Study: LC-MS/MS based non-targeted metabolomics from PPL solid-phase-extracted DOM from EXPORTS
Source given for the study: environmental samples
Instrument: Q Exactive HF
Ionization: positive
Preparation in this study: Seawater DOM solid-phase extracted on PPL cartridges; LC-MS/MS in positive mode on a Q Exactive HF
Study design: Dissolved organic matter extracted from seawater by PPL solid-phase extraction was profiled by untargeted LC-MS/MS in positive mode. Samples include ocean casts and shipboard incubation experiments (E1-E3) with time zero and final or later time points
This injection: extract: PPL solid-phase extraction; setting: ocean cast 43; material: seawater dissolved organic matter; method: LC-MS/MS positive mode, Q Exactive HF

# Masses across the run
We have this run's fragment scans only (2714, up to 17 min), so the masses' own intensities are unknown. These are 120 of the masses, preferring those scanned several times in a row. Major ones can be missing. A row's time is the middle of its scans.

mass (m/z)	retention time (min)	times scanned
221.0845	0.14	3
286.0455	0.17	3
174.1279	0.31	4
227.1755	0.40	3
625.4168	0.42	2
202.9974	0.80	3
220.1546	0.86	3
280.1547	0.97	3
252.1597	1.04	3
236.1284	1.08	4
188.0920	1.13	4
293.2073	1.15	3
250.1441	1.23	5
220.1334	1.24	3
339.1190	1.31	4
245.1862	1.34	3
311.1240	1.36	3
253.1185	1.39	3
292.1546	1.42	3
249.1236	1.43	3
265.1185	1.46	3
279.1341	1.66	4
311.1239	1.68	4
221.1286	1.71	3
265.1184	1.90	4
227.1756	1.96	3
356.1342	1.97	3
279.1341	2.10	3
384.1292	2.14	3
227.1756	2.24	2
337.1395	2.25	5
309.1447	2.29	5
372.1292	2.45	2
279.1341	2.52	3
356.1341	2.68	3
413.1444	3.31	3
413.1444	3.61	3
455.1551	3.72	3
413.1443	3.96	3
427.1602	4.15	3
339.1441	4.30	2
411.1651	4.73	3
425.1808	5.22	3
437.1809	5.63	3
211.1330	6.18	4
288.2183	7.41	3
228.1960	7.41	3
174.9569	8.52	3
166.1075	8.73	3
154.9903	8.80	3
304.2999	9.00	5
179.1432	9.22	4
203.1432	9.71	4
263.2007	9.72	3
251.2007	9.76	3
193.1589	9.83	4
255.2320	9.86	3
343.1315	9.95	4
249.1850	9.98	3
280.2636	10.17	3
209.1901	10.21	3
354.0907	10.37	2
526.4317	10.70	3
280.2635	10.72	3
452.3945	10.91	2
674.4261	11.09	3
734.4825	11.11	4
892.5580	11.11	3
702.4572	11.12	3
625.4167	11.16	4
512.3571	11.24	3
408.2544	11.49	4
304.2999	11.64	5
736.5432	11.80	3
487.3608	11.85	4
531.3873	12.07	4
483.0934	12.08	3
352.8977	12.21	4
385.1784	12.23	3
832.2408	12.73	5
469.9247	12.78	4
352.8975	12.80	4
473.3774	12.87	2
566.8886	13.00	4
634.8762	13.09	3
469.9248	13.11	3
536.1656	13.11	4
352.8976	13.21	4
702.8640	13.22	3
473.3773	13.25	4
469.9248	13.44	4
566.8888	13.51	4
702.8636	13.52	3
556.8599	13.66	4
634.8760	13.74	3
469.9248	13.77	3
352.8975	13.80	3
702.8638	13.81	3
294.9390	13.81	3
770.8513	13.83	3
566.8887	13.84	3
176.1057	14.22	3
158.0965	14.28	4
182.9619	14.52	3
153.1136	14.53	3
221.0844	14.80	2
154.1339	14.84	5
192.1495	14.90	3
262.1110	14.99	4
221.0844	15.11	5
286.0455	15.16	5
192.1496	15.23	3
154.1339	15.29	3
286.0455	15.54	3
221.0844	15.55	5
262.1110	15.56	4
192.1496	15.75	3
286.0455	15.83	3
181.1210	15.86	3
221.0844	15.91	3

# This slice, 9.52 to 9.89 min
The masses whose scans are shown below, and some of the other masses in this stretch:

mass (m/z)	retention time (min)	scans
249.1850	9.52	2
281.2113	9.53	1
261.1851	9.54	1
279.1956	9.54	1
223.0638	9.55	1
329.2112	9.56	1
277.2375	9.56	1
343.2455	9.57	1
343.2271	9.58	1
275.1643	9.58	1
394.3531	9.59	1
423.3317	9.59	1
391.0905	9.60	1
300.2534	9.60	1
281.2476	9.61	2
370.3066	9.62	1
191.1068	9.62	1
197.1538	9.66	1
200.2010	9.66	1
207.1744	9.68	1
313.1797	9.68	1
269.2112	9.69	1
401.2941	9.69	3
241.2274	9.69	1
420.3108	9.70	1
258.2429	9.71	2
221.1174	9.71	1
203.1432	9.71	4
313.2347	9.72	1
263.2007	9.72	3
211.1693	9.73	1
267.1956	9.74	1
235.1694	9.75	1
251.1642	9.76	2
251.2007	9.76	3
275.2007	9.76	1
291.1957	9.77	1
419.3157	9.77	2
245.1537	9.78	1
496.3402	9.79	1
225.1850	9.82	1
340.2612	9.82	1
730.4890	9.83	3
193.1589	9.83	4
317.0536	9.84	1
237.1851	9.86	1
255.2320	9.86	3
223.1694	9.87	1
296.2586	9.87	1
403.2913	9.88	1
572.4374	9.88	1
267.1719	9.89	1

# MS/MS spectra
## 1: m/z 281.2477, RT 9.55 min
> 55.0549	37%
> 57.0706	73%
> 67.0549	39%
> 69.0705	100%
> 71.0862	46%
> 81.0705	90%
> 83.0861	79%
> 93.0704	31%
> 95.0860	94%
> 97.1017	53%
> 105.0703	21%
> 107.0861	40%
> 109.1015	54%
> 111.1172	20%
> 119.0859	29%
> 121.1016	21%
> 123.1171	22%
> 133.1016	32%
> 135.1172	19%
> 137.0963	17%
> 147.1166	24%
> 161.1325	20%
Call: Composition C18H33O2+; not identified further. Class: Fatty Acyls.
Peak assignments:
- 147.1166: C11H15+
- 137.0963: C9H13O+
- 135.1172: C10H15+
- 133.1016: C10H13+
- 123.1171: C9H15+
- 121.1016: C9H13+
- 119.0859: C9H11+
- 111.1172: C8H15+
- 109.1015: C8H13+
- 107.0861: C8H11+
- 105.0703: C8H9+
- 97.1017: C7H13+
- 95.0860: C7H11+
- 93.0704: C7H9+
- 83.0861: C6H11+
- 81.0705: C6H9+
- 71.0862: C5H11+
- 69.0705: C5H9+
- 67.0549: C5H7+
- 57.0706: C4H9+
- 55.0549: C4H7+

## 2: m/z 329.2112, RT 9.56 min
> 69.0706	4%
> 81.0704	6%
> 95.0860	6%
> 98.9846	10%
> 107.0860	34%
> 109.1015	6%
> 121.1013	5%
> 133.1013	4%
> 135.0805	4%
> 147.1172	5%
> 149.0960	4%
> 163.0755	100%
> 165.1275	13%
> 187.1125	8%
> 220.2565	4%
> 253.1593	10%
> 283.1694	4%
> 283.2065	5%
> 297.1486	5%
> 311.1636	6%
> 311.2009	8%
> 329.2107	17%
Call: Composition C21H29O3+; not identified further.
Peak assignments:
- 329.2107: C21H29O3+ (precursor)
- 311.2009: C21H27O2+ (loss of H2O)
- 283.2065: C20H27O+ (loss of CH2O2)
- 253.1593: C18H21O+ (loss of C3H8O2)
- 187.1125: C13H15O+
- 165.1275: C11H17O+
- 163.0755: C10H11O2+
- 147.1172: C11H15+
- 133.1013: C10H13+
- 121.1013: C9H13+
- 109.1015: C8H13+
- 107.0860: C8H11+
- 95.0860: C7H11+
- 81.0704: C6H9+
- 69.0706: C5H9+

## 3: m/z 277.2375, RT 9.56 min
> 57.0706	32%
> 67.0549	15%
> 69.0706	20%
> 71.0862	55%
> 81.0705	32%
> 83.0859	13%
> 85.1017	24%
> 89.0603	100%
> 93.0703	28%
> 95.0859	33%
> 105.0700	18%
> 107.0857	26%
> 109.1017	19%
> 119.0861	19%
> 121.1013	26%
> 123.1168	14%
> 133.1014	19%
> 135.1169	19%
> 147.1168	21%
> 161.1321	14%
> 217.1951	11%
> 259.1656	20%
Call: [M+H]+ of C15H32O4; best candidate, uncertain: 2-[2-(2-nonoxyethoxy)ethoxy]ethanol, CCCCCCCCCOCCOCCOCCO. Class: Organooxygen compounds.
Peak assignments:
- 161.1321: C12H17+
- 147.1168: C11H15+
- 135.1169: C10H15+
- 133.1014: C10H13+
- 123.1168: C9H15+
- 121.1013: C9H13+
- 119.0861: C9H11+
- 109.1017: C8H13+
- 107.0857: C8H11+
- 105.0700: C8H9+
- 95.0859: C7H11+
- 93.0703: C7H9+
- 85.1017: C6H13+
- 83.0859: C6H11+
- 81.0705: C6H9+
- 71.0862: C5H11+
- 69.0706: C5H9+
- 67.0549: C5H7+
- 57.0706: C4H9+
Candidates for C15H32O4 [M+H]+, with the chance of each:
- 2-[2-(2-nonoxyethoxy)ethoxy]ethanol, CCCCCCCCCOCCOCCOCCO 0.54
- not listed 0.46

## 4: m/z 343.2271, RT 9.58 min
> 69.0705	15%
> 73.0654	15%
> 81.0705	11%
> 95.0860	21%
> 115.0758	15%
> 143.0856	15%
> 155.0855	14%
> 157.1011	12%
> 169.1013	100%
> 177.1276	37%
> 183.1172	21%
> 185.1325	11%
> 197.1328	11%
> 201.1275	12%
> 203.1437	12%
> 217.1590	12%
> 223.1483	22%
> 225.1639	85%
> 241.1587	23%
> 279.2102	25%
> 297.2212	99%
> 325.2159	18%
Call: Composition C22H31O3+; not identified further.
Peak assignments:
- 241.1587: C17H21O+
- 225.1639: C17H21+
- 223.1483: C17H19+
- 217.1590: C15H21O+
- 203.1437: C14H19O+
- 201.1275: C14H17O+
- 197.1328: C15H17+
- 185.1325: C14H17+
- 183.1172: C14H15+
- 177.1276: C12H17O+
- 169.1013: C13H13+
- 157.1011: C12H13+
- 155.0855: C12H11+
- 143.0856: C11H11+
- 115.0758: C6H11O2+
- 95.0860: C7H11+
- 81.0705: C6H9+
- 73.0654: C4H9O+
- 69.0705: C5H9+

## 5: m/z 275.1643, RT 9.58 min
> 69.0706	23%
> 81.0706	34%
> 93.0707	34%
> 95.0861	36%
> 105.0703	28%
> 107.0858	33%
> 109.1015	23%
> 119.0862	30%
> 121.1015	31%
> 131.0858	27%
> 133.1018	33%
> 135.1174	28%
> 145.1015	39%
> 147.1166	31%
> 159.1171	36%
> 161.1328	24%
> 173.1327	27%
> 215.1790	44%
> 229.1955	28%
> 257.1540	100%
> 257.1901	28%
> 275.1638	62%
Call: Composition C17H23O3+; not identified further.
Peak assignments:
- 275.1638: C17H23O3+ (precursor)
- 257.1540: C17H21O2+ (loss of H2O)
- 173.1327: C13H17+
- 161.1328: C12H17+
- 159.1171: C12H15+
- 147.1166: C11H15+
- 145.1015: C11H13+
- 135.1174: C10H15+
- 133.1018: C10H13+
- 131.0858: C10H11+
- 121.1015: C9H13+
- 119.0862: C9H11+
- 109.1015: C8H13+
- 107.0858: C8H11+
- 105.0703: C8H9+
- 95.0861: C7H11+
- 93.0707: C7H9+
- 81.0706: C6H9+
- 69.0706: C5H9+
Candidates for C17H22O3 [M+H]+, with the chance of each:
- Podocarpic acid, CC1(C(=O)O)CCCC2(C)c3cc(O)ccc3CCC12 0.39
- not listed 0.61

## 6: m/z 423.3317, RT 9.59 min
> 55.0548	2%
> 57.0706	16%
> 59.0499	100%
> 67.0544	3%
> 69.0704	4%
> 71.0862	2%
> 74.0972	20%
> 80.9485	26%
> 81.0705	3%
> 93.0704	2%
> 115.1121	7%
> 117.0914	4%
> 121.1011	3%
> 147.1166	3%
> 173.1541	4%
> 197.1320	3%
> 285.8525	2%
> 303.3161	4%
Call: Composition C22H47O7+; not identified further.
Peak assignments:
- 173.1541: C10H21O2+
- 115.1121: C7H15O+
- 59.0499: C3H7O+
- 57.0706: C4H9+
Candidates for C22H46O7 [M+H]+, with the chance of each:
- CCCCOCC(C)OCC(C)OCC(C)OCC(C)OCC(C)OCC(C)O 0.22
- CCCCOC(C)COC(C)COC(C)COC(C)COC(C)COC(C)CO 0.06
- CC(C)COC(C)COC(C)COC(C)COC(C)COC(C)COC(C)CO 0.05
- not listed 0.67

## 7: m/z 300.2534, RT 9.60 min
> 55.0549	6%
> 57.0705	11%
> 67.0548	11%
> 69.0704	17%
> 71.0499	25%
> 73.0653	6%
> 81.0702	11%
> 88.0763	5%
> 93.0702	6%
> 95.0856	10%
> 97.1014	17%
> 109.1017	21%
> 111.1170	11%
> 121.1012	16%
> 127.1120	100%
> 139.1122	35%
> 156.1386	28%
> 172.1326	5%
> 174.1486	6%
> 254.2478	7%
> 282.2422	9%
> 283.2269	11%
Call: Composition C17H34NO3+; not identified further.
Peak assignments:
- 283.2269: C17H31O3+ (loss of NH3)
- 254.2478: C16H32NO+ (loss of CH2O2)
- 174.1486: C9H20NO2+
- 156.1386: C9H18NO+
- 139.1122: C9H15O+
- 127.1120: C8H15O+
- 121.1012: C9H13+
- 111.1170: C8H15+
- 109.1017: C8H13+
- 97.1014: C7H13+
- 95.0856: C7H11+
- 93.0702: C7H9+
- 81.0702: C6H9+
- 73.0653: C4H9O+
- 71.0499: C4H7O+
- 69.0704: C5H9+
- 67.0548: C5H7+
- 57.0705: C4H9+
- 55.0549: C4H7+

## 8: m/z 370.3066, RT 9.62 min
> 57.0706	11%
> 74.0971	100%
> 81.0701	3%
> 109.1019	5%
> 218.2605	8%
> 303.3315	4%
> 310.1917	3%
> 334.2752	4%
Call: Tentative composition C20H40N3O3+.
Peak assignments:
- 109.1019: C8H13+
- 74.0971: C4H12N+
- 57.0706: C4H9+

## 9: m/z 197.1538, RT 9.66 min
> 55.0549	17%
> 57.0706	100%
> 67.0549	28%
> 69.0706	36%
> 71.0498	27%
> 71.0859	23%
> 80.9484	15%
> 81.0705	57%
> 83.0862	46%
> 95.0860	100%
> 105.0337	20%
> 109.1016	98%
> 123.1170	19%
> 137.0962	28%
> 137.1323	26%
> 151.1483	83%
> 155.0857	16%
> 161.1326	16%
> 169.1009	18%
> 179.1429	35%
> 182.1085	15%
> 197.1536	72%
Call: Composition C12H21O2+; not identified further.
Peak assignments:
- 197.1536: C12H21O2+ (precursor)
- 179.1429: C12H19O+ (loss of H2O)
- 161.1326: C12H17+ (loss of 2 H2O)
- 151.1483: C11H19+ (loss of CH2O2)
- 137.1323: C10H17+ (loss of C2H4O2)
- 137.0962: C9H13O+ (loss of C3H8O)
- 123.1170: C9H15+ (loss of C3H6O2)
- 109.1016: C8H13+ (loss of C4H8O2)
- 95.0860: C7H11+
- 83.0862: C6H11+
- 81.0705: C6H9+
- 71.0859: C5H11+
- 71.0498: C4H7O+
- 69.0706: C5H9+
- 67.0549: C5H7+
- 57.0706: C4H9+
- 55.0549: C4H7+

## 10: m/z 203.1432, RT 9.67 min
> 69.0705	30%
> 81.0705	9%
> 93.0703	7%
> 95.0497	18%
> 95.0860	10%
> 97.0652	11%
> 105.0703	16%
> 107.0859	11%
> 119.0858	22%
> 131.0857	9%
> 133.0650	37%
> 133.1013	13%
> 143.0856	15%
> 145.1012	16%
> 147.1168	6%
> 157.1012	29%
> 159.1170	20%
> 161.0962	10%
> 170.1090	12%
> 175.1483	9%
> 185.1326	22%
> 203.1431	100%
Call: Composition C14H19O+; not identified further.
Peak assignments:
- 203.1431: C14H19O+ (precursor)
- 185.1326: C14H17+ (loss of H2O)
- 175.1483: C13H19+ (loss of CO)
- 170.1090: C13H14+•
- 161.0962: C11H13O+ (loss of C3H6)
- 159.1170: C12H15+ (loss of C2H4O)
- 157.1012: C12H13+ (loss of C2H6O)
- 147.1168: C11H15+ (loss of C3H4O)
- 145.1012: C11H13+ (loss of C3H6O)
- 143.0856: C11H11+ (loss of C3H8O)
- 133.1013: C10H13+ (loss of C4H6O)
- 133.0650: C9H9O+ (loss of C5H10)
- 131.0857: C10H11+ (loss of C4H8O)
- 119.0858: C9H11+ (loss of C5H8O)
- 107.0859: C8H11+ (loss of C6H8O)
- 105.0703: C8H9+ (loss of C6H10O)
- 97.0652: C6H9O+
- 95.0860: C7H11+
- 95.0497: C6H7O+
- 93.0703: C7H9+
- 81.0705: C6H9+
- 69.0705: C5H9+

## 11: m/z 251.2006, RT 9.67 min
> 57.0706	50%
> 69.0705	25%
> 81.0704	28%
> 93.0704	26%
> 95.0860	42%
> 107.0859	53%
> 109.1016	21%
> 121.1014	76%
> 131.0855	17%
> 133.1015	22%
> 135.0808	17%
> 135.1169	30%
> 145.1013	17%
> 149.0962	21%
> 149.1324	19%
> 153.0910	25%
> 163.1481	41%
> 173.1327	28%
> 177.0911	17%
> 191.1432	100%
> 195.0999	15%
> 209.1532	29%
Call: Ion C16H27O2+, likely [M+H]+ of C16H26O2; structure open.
Peak assignments:
- 191.1432: C13H19O+ (loss of C3H8O)
- 173.1327: C13H17+
- 163.1481: C12H19+ (loss of C4H8O2)
- 153.0910: C9H13O2+ (loss of C7H14)
- 149.1324: C11H17+
- 149.0962: C10H13O+
- 135.1169: C10H15+
- 135.0808: C9H11O+
- 133.1015: C10H13+
- 131.0855: C10H11+
- 121.1014: C9H13+
- 109.1016: C8H13+
- 107.0859: C8H11+
- 95.0860: C7H11+
- 93.0704: C7H9+
- 81.0704: C6H9+
- 69.0705: C5H9+
- 57.0706: C4H9+
Candidates for C16H26O2 [M+H]+, with the chance of each:
- Sclareolide, CC1(C)CCCC2(C)C1CCC1(C)OC(=O)CC12 0.16
- not listed 0.84

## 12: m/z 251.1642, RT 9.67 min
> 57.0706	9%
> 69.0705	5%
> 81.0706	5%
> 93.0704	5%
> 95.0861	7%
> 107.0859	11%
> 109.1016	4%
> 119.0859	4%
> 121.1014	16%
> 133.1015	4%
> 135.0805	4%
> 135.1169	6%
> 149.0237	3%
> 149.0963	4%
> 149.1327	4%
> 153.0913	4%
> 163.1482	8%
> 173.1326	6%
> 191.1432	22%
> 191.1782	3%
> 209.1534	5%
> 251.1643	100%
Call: Composition C15H23O3+; not identified further.
Peak assignments:
- 251.1643: C15H23O3+ (precursor)
- 209.1534: C13H21O2+ (loss of C2H2O)
- 191.1432: C13H19O+ (loss of C2H4O2)
- 173.1326: C13H17+ (loss of C2H6O3)
- 163.1482: C12H19+ (loss of C3H4O3)
- 153.0913: C9H13O2+ (loss of C6H10O)
- 149.1327: C11H17+
- 149.0963: C10H13O+
- 135.1169: C10H15+
- 135.0805: C9H11O+
- 133.1015: C10H13+
- 121.1014: C9H13+
- 119.0859: C9H11+
- 109.1016: C8H13+
- 107.0859: C8H11+
- 95.0861: C7H11+
- 93.0704: C7H9+
- 81.0706: C6H9+
- 69.0705: C5H9+
- 57.0706: C4H9+

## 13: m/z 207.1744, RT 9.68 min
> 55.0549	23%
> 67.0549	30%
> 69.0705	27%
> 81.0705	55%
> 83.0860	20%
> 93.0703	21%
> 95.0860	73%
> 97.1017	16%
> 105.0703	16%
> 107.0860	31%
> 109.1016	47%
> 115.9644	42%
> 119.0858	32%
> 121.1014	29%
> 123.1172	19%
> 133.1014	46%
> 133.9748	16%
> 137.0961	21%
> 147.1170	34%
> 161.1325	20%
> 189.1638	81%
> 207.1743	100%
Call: Composition C14H23O+; not identified further.
Peak assignments:
- 207.1743: C14H23O+ (precursor)
- 189.1638: C14H21+ (loss of H2O)
- 161.1325: C12H17+ (loss of C2H6O)
- 147.1170: C11H15+ (loss of C3H8O)
- 137.0961: C9H13O+ (loss of C5H10)
- 133.1014: C10H13+ (loss of C4H10O)
- 123.1172: C9H15+ (loss of C5H8O)
- 121.1014: C9H13+ (loss of C5H10O)
- 119.0858: C9H11+ (loss of C5H12O)
- 109.1016: C8H13+ (loss of C6H10O)
- 107.0860: C8H11+
- 105.0703: C8H9+
- 97.1017: C7H13+
- 95.0860: C7H11+
- 93.0703: C7H9+
- 83.0860: C6H11+
- 81.0705: C6H9+
- 69.0705: C5H9+
- 67.0549: C5H7+
- 55.0549: C4H7+

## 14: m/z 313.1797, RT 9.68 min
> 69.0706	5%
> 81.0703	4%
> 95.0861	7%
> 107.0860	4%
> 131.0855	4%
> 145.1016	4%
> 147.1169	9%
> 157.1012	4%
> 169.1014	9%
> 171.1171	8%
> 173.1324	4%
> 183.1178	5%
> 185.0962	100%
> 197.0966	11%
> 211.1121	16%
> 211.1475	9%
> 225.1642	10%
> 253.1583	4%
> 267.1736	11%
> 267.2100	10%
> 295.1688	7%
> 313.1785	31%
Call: Composition C20H25O3+; not identified further.
Peak assignments:
- 313.1785: C20H25O3+ (precursor)
- 225.1642: C17H21+ (loss of C3H4O3)
- 211.1121: C15H15O+
- 197.0966: C14H13O+
- 185.0962: C13H13O+
- 183.1178: C14H15+
- 173.1324: C13H17+
- 171.1171: C13H15+
- 169.1014: C13H13+
- 157.1012: C12H13+
- 147.1169: C11H15+
- 145.1016: C11H13+
- 107.0860: C8H11+
- 95.0861: C7H11+
- 69.0706: C5H9+

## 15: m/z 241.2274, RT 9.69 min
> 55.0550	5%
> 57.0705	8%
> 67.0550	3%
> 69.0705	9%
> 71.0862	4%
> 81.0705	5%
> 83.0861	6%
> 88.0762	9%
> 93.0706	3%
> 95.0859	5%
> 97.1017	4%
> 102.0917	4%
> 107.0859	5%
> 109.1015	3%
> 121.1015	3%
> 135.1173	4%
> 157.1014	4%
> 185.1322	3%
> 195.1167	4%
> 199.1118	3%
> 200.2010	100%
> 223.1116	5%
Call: Composition C14H29N2O+; not identified further.
Peak assignments:
- 200.2010: C12H26NO+ (loss of C2H3N)
- 107.0859: C8H11+
- 102.0917: C5H12NO+
- 97.1017: C7H13+
- 95.0859: C7H11+
- 88.0762: C4H10NO+
- 83.0861: C6H11+
- 81.0705: C6H9+
- 71.0862: C5H11+
- 69.0705: C5H9+
- 57.0705: C4H9+
- 55.0550: C4H7+

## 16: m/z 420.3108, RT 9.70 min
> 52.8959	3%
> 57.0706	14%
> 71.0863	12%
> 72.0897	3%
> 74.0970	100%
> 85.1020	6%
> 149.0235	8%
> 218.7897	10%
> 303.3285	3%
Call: Composition C25H42NO4+; not identified further.
Peak assignments:
- 149.0235: C8H5O3+
- 85.1020: C6H13+
- 74.0970: C4H12N+
- 71.0863: C5H11+
- 57.0706: C4H9+

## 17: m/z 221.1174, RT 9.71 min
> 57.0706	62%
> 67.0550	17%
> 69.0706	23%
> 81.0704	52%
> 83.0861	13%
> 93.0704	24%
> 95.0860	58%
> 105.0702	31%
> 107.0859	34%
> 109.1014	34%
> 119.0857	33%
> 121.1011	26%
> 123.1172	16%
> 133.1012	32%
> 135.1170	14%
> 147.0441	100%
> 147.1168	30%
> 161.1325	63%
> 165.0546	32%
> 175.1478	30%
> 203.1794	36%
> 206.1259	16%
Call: Ion C13H17O3+, likely [M+H]+ of C13H16O3; structure open.
Peak assignments:
- 165.0546: C9H9O3+ (loss of C4H8)
- 147.1168: C11H15+ (loss of C2H2O3)
- 147.0441: C9H7O2+ (loss of C4H10O)
- 135.1170: C10H15+ (loss of C3H2O3)
- 133.1012: C10H13+ (loss of C3H4O3)
- 123.1172: C9H15+ (loss of C4H2O3)
- 121.1011: C9H13+
- 119.0857: C9H11+
- 109.1014: C8H13+
- 107.0859: C8H11+
- 105.0702: C8H9+
- 95.0860: C7H11+
- 93.0704: C7H9+
- 83.0861: C6H11+
- 81.0704: C6H9+
- 69.0706: C5H9+
- 67.0550: C5H7+
- 57.0706: C4H9+

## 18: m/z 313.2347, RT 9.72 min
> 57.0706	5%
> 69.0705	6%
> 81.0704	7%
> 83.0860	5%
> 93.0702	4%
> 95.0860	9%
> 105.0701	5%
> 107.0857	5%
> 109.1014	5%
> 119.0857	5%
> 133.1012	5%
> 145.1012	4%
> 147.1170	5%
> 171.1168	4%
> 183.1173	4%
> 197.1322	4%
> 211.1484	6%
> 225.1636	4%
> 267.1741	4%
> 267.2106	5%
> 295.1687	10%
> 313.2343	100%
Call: Low-mass fragments fit 109.1014 C8H13+, 107.0857 C8H11+, 105.0701 C8H9+, 95.0860 C7H11+, 93.0702 C7H9+, 83.0860 C6H11+, 81.0704 C6H9+, 69.0705 C5H9+.

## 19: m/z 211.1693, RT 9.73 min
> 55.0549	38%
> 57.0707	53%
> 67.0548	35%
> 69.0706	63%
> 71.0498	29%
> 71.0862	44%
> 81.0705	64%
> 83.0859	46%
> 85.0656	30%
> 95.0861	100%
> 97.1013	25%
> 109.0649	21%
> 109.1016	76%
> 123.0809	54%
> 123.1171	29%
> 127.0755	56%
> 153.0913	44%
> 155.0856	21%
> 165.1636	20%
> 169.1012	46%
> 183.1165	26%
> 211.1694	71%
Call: Composition C13H23O2+; not identified further.
Peak assignments:
- 211.1694: C13H23O2+ (precursor)
- 165.1636: C12H21+ (loss of CH2O2)
- 153.0913: C9H13O2+ (loss of C4H10)
- 127.0755: C7H11O2+ (loss of C6H12)
- 123.1171: C9H15+ (loss of C4H8O2)
- 123.0809: C8H11O+ (loss of C5H12O)
- 109.1016: C8H13+
- 109.0649: C7H9O+
- 97.1013: C7H13+
- 95.0861: C7H11+
- 85.0656: C5H9O+
- 83.0859: C6H11+
- 81.0705: C6H9+
- 71.0862: C5H11+
- 71.0498: C4H7O+
- 69.0706: C5H9+
- 67.0548: C5H7+
- 57.0707: C4H9+
- 55.0549: C4H7+

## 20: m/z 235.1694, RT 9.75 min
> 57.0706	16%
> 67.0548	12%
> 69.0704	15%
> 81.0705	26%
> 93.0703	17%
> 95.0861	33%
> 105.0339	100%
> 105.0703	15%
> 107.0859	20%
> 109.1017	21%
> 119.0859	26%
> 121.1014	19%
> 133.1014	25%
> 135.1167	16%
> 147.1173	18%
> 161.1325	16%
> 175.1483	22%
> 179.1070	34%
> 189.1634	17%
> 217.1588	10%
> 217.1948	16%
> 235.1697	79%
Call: Ion C15H23O2+, likely [M+H]+ of C15H22O2; structure open.
Peak assignments:
- 235.1697: C15H23O2+ (precursor)
- 217.1588: C15H21O+ (loss of H2O)
- 179.1070: C11H15O2+ (loss of C4H8)
- 175.1483: C13H19+ (loss of C2H4O2)
- 161.1325: C12H17+ (loss of C3H6O2)
- 147.1173: C11H15+ (loss of C4H8O2)
- 135.1167: C10H15+
- 133.1014: C10H13+
- 121.1014: C9H13+
- 119.0859: C9H11+
- 109.1017: C8H13+
- 107.0859: C8H11+
- 105.0703: C8H9+
- 105.0339: C7H5O+
- 95.0861: C7H11+
- 93.0703: C7H9+
- 81.0705: C6H9+
- 69.0704: C5H9+
- 67.0548: C5H7+
- 57.0706: C4H9+

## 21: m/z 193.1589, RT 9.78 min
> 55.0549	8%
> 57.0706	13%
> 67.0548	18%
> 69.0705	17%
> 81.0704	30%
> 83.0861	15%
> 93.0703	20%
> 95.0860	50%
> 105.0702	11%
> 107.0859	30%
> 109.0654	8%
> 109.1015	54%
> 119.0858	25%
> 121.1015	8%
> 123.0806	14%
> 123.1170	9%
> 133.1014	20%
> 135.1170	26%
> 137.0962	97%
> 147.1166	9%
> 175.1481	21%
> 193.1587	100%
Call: Ion C13H21O+, likely [M+H]+ of C13H20O; structure open.
Peak assignments:
- 193.1587: C13H21O+ (precursor)
- 175.1481: C13H19+ (loss of H2O)
- 147.1166: C11H15+ (loss of C2H6O)
- 137.0962: C9H13O+ (loss of C4H8)
- 135.1170: C10H15+ (loss of C3H6O)
- 133.1014: C10H13+ (loss of C3H8O)
- 123.1170: C9H15+ (loss of C4H6O)
- 123.0806: C8H11O+ (loss of C5H10)
- 121.1015: C9H13+ (loss of C4H8O)
- 119.0858: C9H11+ (loss of C4H10O)
- 109.1015: C8H13+ (loss of C5H8O)
- 109.0654: C7H9O+ (loss of C6H12)
- 107.0859: C8H11+ (loss of C5H10O)
- 105.0702: C8H9+ (loss of C5H12O)
- 95.0860: C7H11+ (loss of C6H10O)
- 93.0703: C7H9+
- 83.0861: C6H11+
- 81.0704: C6H9+
- 69.0705: C5H9+
- 67.0548: C5H7+
- 57.0706: C4H9+
- 55.0549: C4H7+
Candidates for C13H20O [M+H]+, with the chance of each:
- beta-ionone, CC(=O)C=CC1=C(C)CCCC1(C)C 0.29
- 2-methyl-3-(2,6,6-trimethylcyclohex-2-en-1-yl)prop-2-enal, CC(C=O)=CC1C(C)=CCCC1(C)C 0.04
- 3a,6-dimethyl-6a-propan-2-yl-3,4-dihydro-1H-pentalen-2-one, CC1=CCC2(C)CC(=O)CC12C(C)C 0.04
- CC(C)=C1CCC2(C)CC(=O)CC12C 0.03
- not listed 0.60

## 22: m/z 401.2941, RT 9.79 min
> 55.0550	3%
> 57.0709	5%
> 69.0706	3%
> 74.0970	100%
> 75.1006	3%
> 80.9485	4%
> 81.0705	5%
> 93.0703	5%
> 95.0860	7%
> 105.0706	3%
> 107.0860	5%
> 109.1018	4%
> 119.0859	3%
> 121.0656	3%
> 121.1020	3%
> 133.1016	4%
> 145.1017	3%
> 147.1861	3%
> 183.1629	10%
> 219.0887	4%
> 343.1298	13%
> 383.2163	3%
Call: Low-mass fragments fit 107.0860 C8H11+, 95.0860 C7H11+, 74.0970 C4H12N+.

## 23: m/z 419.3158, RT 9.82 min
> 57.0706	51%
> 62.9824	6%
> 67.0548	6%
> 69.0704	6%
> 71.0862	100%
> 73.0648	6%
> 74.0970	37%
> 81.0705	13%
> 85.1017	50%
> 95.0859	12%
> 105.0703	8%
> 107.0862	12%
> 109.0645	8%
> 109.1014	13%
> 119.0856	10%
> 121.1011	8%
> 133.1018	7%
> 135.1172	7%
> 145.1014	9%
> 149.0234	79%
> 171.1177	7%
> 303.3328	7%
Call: [M+H]+ of C26H42O4; a weak lead is Diisononyl phthalate, CC(C)CCCCCCOC(=O)c1ccccc1C(=O)OCCCCCCC(C)C or something close to it. Class: Benzene and substituted derivatives.
Peak assignments:
- 171.1177: C13H15+
- 149.0234: C8H5O3+
- 145.1014: C11H13+
- 135.1172: C10H15+
- 133.1018: C10H13+
- 121.1011: C9H13+
- 119.0856: C9H11+
- 109.1014: C8H13+
- 109.0645: C7H9O+
- 107.0862: C8H11+
- 105.0703: C8H9+
- 95.0859: C7H11+
- 85.1017: C6H13+
- 81.0705: C6H9+
- 73.0648: C4H9O+
- 71.0862: C5H11+
- 69.0704: C5H9+
- 67.0548: C5H7+
- 57.0706: C4H9+

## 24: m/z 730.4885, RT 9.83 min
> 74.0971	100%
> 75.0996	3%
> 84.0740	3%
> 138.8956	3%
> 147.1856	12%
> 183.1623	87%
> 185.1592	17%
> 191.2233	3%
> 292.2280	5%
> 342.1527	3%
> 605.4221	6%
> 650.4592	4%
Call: Low-mass fragments fit 74.0971 C4H12N+. Formula candidates: C42H68NO9+, score 0.36.

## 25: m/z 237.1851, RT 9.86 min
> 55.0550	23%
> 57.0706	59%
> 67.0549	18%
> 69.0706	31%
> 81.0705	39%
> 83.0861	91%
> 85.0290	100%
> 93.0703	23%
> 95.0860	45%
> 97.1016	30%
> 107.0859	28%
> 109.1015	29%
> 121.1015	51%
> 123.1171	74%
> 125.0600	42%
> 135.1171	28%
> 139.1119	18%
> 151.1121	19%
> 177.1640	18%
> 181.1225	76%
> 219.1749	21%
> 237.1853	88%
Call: Ion C15H25O2+, likely [M+H]+ of C15H24O2; structure open.
Peak assignments:
- 237.1853: C15H25O2+ (precursor)
- 219.1749: C15H23O+ (loss of H2O)
- 181.1225: C11H17O2+ (loss of C4H8)
- 177.1640: C13H21+ (loss of C2H4O2)
- 151.1121: C10H15O+ (loss of C5H10O)
- 139.1119: C9H15O+ (loss of C6H10O)
- 135.1171: C10H15+
- 125.0600: C7H9O2+
- 123.1171: C9H15+
- 121.1015: C9H13+
- 109.1015: C8H13+
- 107.0859: C8H11+
- 97.1016: C7H13+
- 95.0860: C7H11+
- 93.0703: C7H9+
- 85.0290: C4H5O2+
- 83.0861: C6H11+
- 81.0705: C6H9+
- 69.0706: C5H9+
- 67.0549: C5H7+
- 57.0706: C4H9+
- 55.0550: C4H7+

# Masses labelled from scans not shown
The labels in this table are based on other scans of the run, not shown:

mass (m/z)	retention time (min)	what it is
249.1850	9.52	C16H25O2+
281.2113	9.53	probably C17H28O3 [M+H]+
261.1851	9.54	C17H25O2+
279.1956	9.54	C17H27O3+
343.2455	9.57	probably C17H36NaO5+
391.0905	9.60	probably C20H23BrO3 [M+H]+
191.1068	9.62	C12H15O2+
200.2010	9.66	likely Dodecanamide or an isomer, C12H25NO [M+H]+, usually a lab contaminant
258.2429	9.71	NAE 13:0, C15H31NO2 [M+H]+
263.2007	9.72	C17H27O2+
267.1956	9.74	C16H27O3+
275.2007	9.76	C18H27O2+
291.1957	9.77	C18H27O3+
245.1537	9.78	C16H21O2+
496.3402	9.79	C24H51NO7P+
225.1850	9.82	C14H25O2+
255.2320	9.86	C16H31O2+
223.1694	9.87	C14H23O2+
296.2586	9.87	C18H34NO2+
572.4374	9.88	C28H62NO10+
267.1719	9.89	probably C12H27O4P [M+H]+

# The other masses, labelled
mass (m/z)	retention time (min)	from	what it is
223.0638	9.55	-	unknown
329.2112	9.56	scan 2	C21H29O3+
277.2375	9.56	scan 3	tentatively 2-[2-(2-nonoxyethoxy)ethoxy]ethanol, C15H32O4 [M+H]+, usually a lab contaminant
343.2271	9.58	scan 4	C22H31O3+
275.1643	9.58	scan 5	C17H23O3+
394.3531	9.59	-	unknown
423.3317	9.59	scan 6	C22H47O7+
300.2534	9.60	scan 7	C17H34NO3+
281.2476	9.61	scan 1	C18H33O2+
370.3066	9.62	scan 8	tentatively C20H40N3O3+
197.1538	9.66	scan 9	C12H21O2+
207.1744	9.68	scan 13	C14H23O+
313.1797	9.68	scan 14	C20H25O3+
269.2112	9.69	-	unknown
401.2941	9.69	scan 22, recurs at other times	unknown (perhaps background, or a peak's tail)
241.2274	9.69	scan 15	C14H29N2O+
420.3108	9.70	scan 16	C25H42NO4+
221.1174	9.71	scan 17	probably C13H16O3 [M+H]+
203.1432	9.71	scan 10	C14H19O+
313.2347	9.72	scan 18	unknown
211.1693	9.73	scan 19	C13H23O2+
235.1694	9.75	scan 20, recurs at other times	probably C15H22O2 [M+H]+ (perhaps background, or a peak's tail)
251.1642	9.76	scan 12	C15H23O3+
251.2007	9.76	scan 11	probably C16H26O2 [M+H]+
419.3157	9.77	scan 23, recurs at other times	tentatively Diisononyl phthalate or an isomer, C26H42O4 [M+H]+, usually a lab contaminant (perhaps background, or a peak's tail)
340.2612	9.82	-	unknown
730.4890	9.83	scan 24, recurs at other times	unknown (perhaps background, or a peak's tail)
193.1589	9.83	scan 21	probably C13H20O [M+H]+
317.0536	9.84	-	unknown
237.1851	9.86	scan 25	probably C15H24O2 [M+H]+
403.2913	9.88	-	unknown